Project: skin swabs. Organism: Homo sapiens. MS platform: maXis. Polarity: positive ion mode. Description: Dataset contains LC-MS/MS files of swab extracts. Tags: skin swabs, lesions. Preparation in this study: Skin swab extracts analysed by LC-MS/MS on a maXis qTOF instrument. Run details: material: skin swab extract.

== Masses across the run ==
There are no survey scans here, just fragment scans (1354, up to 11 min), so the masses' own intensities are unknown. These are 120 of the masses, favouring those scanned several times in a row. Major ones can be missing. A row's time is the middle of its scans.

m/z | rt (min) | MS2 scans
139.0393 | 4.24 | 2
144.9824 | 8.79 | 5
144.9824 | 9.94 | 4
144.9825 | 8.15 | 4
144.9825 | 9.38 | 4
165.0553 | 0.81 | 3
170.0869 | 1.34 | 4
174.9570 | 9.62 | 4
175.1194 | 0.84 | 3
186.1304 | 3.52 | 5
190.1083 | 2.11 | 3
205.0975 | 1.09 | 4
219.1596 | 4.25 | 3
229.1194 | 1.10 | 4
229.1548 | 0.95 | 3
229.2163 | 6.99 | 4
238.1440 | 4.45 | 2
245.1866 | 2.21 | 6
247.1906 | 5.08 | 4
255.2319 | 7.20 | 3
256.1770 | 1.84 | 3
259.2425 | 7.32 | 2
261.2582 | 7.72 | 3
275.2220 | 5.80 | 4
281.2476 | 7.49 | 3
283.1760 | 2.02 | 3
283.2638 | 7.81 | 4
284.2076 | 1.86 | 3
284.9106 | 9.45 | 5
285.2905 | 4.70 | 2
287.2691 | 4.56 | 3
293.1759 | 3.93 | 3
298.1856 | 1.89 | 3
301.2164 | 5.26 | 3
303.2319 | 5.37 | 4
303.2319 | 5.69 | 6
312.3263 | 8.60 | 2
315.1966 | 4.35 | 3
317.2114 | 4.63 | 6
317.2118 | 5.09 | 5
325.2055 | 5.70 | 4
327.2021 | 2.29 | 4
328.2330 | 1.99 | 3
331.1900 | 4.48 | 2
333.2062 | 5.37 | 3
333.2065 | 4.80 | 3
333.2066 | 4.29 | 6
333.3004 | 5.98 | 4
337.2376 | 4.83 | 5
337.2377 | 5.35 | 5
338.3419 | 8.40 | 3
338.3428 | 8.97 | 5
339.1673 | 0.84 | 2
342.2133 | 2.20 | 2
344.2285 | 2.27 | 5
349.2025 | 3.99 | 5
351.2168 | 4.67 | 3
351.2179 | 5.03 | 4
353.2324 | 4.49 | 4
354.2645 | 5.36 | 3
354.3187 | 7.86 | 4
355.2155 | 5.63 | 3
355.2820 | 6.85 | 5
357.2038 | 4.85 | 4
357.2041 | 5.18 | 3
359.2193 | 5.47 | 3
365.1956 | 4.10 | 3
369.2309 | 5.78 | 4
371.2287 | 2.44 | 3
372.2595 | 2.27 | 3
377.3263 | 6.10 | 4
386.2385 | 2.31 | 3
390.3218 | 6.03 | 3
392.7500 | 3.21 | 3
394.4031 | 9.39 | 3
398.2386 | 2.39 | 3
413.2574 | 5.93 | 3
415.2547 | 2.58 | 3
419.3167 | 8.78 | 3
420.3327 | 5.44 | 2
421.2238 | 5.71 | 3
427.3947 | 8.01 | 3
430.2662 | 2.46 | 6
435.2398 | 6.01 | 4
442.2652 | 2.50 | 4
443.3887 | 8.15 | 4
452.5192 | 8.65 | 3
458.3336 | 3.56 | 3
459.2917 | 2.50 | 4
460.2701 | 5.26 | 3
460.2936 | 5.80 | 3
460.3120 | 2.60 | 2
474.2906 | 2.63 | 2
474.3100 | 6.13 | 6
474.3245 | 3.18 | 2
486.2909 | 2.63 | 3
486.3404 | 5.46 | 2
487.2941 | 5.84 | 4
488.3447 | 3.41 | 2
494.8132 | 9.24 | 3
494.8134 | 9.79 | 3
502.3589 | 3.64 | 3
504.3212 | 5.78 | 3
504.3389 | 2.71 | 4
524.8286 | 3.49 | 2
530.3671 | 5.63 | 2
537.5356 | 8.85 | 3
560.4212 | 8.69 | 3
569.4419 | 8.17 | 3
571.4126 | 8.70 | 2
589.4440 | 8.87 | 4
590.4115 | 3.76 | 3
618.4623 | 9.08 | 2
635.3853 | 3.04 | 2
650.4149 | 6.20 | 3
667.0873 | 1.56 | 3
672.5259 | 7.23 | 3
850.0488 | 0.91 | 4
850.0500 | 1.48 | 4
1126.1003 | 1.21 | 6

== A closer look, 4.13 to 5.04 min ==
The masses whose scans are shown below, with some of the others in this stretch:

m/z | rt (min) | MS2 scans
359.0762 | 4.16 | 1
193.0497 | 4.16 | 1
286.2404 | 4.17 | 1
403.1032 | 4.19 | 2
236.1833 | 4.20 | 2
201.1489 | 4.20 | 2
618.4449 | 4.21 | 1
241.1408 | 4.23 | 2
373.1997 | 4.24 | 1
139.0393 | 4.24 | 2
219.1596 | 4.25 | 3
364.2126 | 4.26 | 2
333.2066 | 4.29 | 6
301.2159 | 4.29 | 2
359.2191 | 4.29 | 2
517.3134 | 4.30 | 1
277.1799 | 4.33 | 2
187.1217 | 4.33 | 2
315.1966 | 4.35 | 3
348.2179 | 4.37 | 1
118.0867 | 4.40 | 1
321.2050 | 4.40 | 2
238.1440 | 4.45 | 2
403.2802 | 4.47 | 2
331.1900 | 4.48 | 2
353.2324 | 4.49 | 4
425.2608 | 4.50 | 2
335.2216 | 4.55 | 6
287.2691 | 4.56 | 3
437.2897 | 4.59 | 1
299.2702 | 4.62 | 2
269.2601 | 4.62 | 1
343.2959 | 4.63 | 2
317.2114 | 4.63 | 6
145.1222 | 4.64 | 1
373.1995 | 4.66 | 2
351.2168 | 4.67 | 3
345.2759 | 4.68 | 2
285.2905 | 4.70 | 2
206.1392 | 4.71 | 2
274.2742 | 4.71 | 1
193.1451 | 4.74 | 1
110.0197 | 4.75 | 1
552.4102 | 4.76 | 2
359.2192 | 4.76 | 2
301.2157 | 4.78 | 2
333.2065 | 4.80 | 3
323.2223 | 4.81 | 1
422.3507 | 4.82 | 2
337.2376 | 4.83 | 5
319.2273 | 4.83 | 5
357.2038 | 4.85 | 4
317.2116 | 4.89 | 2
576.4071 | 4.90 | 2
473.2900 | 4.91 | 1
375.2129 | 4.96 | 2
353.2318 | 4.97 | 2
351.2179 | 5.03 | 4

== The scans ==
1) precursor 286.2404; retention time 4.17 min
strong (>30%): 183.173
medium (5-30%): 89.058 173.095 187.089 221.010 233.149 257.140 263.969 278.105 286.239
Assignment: Tentative formulas, best first: C16H32NO3+, score 0.14.

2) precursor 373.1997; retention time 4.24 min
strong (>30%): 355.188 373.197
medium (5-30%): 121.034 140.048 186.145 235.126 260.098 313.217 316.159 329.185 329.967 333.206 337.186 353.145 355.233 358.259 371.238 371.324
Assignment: Ion formula probably C22H29O5+. Much of the strong signal is not assigned to this ion.

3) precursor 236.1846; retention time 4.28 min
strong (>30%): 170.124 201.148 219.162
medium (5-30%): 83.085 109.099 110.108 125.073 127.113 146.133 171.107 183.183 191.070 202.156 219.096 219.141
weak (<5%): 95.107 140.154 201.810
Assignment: Composition C11H26NO4+; not identified further. This scan alone may not settle the call.

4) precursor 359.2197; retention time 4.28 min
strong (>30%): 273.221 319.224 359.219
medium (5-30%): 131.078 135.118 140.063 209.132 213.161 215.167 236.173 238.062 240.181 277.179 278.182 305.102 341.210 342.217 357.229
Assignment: Composition C20H32NaO4+; not identified further. This ion alone may not settle the call. (p = 0.94)

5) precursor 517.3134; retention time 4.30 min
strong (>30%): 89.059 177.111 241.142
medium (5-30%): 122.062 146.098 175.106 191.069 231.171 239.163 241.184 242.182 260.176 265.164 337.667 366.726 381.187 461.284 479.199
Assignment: Fragments with one fitting formula: 89.059 C4H9O2+. Possible markers: 89.059 (polyethylene glycol unit).

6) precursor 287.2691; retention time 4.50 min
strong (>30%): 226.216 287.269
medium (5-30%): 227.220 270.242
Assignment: Ion C16H35N2O2+, likely [M+H]+ of C16H34N2O2; structure open. (p = 0.99).
Chance of each structure for C16H34N2O2 [M+H]+: N-[2-(2-hydroxyethylamino)ethyl]dodecanamide, CCCCCCCCCCCC(=O)NCCNCCO (0.47) | N-(2-aminoethyl)-N-(2-hydroxyethyl)dodecanamide, CCCCCCCCCCCC(=O)N(CCN)CCO (0.05) | other (0.48)

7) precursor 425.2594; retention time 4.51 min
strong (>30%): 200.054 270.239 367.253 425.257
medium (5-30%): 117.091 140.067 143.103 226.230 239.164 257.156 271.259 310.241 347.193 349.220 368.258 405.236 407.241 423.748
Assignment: Ion formula probably C20H38N2NaO6+. This scan alone may not settle the call. (p = 0.68).
Chance of each structure for C20H38N2O6 [M+Na]+: CCCCCCCCCCCC(=O)N(CCO)CCN(CC(=O)O)CC(=O)O (0.29) | CCCCCCCCCCCCN(CCN(CC(=O)O)CC(=O)O)CC(=O)O (0.04) | other (0.67)

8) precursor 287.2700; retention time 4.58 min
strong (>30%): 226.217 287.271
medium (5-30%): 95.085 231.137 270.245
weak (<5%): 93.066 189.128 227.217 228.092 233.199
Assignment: Ion C16H35N2O2+, likely [M+H]+ of C16H34N2O2; structure open. (p = 0.97).
Chance of each structure for C16H34N2O2 [M+H]+: N-[2-(2-hydroxyethylamino)ethyl]dodecanamide, CCCCCCCCCCCC(=O)NCCNCCO (0.47) | N-(2-aminoethyl)-N-(2-hydroxyethyl)dodecanamide, CCCCCCCCCCCC(=O)N(CCN)CCO (0.05) | other (0.48)

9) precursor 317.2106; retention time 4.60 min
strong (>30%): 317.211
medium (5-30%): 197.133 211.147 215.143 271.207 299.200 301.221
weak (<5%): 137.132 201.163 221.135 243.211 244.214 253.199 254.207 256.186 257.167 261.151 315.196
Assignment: Composition C20H29O3+; not identified further. (p = 1.00)

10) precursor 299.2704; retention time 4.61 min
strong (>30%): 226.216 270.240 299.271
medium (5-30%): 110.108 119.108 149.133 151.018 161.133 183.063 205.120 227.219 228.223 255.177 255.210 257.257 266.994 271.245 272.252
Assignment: Tentative formulas, best first: C17H35N2O2+, score 0.20. Fragments with one fitting formula: 149.133 C11H17+, 119.108 C6H15O2+.

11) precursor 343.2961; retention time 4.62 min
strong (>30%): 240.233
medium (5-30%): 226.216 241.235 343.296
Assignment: Composition C19H39N2O3+; not identified further. (p = 1.00) Class: Carboxylic acids and derivatives.

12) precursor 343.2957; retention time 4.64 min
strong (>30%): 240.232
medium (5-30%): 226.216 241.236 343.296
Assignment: Composition C19H39N2O3+; not identified further. (p = 1.00) Class: Carboxylic acids and derivatives.

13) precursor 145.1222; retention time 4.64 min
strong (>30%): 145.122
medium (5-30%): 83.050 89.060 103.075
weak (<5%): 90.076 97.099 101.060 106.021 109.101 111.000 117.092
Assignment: Ion C8H17O2+, likely [M+H]+ of C8H16O2; structure open. (p = 0.94). Class: Fatty Acyls.
Chance of each structure for C8H16O2 [M+H]+: octanoate, CCCCCCCC(=O)O (0.23) | 6-Methylheptanoic acid, CC(C)CCCCC(=O)O (0.05) | Methyl heptanoate, CCCCCCC(=O)OC (0.04) | other (0.68)

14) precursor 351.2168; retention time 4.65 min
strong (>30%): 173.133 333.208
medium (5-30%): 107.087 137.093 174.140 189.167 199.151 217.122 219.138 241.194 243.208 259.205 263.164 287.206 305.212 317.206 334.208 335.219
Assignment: Composition C20H31O5+; not identified further. (p = 0.99)

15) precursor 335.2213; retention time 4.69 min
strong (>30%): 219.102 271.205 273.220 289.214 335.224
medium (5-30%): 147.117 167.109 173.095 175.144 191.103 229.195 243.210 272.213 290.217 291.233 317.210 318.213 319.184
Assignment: Ion C20H31O4+, likely [M+H]+ of C20H30O4; structure open. (p = 0.84)

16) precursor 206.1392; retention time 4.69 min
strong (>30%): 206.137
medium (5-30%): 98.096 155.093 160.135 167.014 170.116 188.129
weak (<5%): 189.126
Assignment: Ion C9H20NO4+, likely [M+H]+ of C9H19NO4; structure open. (p = 0.98).
Chance of each structure for C9H19NO4 [M+H]+: Dexpanthenol, CC(C)(CO)C(O)C(=O)NCCCO (0.11) | other (0.89)

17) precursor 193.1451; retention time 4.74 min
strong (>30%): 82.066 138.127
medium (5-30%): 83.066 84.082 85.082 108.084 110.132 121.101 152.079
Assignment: Tentative formulas, best first: C10H17N4+, score 0.31. Fragments with one fitting formula: 84.082 C5H10N+, 82.066 C5H8N+. Possible markers: 84.082 (lysine or pipecolate immonium).

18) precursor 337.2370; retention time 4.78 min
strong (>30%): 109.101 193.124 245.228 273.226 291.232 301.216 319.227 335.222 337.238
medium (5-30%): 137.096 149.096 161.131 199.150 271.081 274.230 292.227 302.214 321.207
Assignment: Composition C20H33O4+; not identified further. (p = 1.00)

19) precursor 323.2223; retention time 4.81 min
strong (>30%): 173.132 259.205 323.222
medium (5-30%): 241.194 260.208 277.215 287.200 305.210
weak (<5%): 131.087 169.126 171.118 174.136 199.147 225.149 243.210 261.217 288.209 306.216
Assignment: Ion formula probably C19H31O4+. (p = 0.79)

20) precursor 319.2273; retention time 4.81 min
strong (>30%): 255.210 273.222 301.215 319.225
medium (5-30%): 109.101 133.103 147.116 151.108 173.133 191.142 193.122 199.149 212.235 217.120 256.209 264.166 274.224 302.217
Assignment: Composition C20H31O3+; not identified further. (p = 1.00) Class: Prenol lipids.

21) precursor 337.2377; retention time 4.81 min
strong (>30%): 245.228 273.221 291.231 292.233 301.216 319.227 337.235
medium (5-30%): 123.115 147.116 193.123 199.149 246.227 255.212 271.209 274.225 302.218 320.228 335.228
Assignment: Ion C20H33O4+, likely [M+H]+ of C20H32O4; structure open. (p = 0.98)

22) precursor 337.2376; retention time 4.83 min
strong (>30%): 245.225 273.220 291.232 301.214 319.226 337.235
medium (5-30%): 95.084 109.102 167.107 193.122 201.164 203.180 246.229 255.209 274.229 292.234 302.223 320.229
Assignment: Ion C20H33O4+, likely [M+H]+ of C20H32O4; structure open. (p = 0.98)

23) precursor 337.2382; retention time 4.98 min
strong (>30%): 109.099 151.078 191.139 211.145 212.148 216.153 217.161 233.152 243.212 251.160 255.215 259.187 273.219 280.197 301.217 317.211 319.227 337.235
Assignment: Composition C20H33O4+; not identified further.

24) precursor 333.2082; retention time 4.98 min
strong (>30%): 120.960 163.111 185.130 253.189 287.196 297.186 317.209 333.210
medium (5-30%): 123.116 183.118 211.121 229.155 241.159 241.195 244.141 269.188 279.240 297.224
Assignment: Losses from the precursor: 2 H2O to 297.186.

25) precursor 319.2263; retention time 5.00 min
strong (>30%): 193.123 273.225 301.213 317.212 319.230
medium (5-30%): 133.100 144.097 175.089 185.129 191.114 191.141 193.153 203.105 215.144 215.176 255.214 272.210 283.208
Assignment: Composition C20H31O3+; not identified further.

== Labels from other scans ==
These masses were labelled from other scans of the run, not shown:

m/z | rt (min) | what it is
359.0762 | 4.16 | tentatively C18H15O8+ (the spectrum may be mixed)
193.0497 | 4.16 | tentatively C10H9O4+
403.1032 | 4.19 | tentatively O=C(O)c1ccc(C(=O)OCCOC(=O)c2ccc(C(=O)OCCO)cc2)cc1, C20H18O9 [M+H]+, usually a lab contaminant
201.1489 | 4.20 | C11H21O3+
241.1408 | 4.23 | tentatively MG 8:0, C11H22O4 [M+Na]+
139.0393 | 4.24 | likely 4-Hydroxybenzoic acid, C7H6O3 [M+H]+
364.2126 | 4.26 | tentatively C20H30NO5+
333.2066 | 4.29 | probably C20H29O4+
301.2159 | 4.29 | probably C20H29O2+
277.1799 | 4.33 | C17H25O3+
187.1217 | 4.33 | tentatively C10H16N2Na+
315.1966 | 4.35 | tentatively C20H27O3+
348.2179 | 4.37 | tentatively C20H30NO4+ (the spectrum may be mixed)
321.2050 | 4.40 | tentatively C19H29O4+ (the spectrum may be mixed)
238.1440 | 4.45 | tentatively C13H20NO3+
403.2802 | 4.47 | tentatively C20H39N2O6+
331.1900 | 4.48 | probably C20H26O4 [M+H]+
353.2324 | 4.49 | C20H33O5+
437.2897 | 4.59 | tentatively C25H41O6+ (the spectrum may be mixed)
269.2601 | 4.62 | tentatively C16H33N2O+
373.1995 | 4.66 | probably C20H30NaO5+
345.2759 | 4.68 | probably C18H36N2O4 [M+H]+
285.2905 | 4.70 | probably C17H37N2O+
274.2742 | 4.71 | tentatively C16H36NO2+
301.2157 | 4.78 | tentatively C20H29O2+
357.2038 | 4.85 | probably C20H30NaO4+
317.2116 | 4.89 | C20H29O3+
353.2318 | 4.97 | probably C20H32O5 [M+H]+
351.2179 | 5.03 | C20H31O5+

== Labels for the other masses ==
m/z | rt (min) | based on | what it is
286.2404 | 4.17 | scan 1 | unassigned
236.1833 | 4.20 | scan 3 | probably C11H26NO4+
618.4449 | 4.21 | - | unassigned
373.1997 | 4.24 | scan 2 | tentatively C22H29O5+ (the spectrum may be mixed)
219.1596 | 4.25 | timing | probably [M+H]+ of the molecule that gives 241.1408 (tentatively MG 8:0)
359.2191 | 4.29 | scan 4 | probably C20H32NaO4+
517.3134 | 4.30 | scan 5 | unassigned
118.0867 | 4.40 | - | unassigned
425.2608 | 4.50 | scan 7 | tentatively C20H38N2NaO6+
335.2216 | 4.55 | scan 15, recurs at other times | probably C20H30O4 [M+H]+ (perhaps background, or a peak's tail)
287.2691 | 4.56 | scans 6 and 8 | probably C16H34N2O2 [M+H]+
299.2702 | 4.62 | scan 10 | unassigned
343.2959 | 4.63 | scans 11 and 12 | C19H39N2O3+
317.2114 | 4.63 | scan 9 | C20H29O3+
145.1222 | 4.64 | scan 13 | probably C8H16O2 [M+H]+
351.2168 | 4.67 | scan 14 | C20H31O5+
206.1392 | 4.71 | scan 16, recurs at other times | probably C9H19NO4 [M+H]+ (perhaps background, or a peak's tail)
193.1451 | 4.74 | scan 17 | unassigned
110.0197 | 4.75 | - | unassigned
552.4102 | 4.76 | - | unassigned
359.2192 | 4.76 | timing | probably [M+Na]+ of the molecule that gives 337.2376 (C20H32O4)
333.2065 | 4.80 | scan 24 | unassigned
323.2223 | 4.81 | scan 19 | tentatively C19H31O4+
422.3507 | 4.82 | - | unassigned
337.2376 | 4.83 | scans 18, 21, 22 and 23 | probably C20H32O4 [M+H]+
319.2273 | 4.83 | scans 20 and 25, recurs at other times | C20H31O3+ (perhaps background, or a peak's tail)
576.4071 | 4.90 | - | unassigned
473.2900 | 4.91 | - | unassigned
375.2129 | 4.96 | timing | probably [M+Na]+ of the molecule that gives 353.2318 (C20H32O5)

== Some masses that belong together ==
- At 4.23 min, 2 masses probably come from one molecule, tentatively MG 8:0 (C11H22O4): 241.1408 [M+Na]+ and 219.1596 [M+H]+.
- At 4.83 min, 2 masses probably come from one molecule, C20H32O4: 337.2376 [M+H]+ and 359.2192 [M+Na]+.
- At 4.97 min, 2 masses probably come from one molecule, C20H32O5: 353.2318 [M+H]+ and 375.2129 [M+Na]+.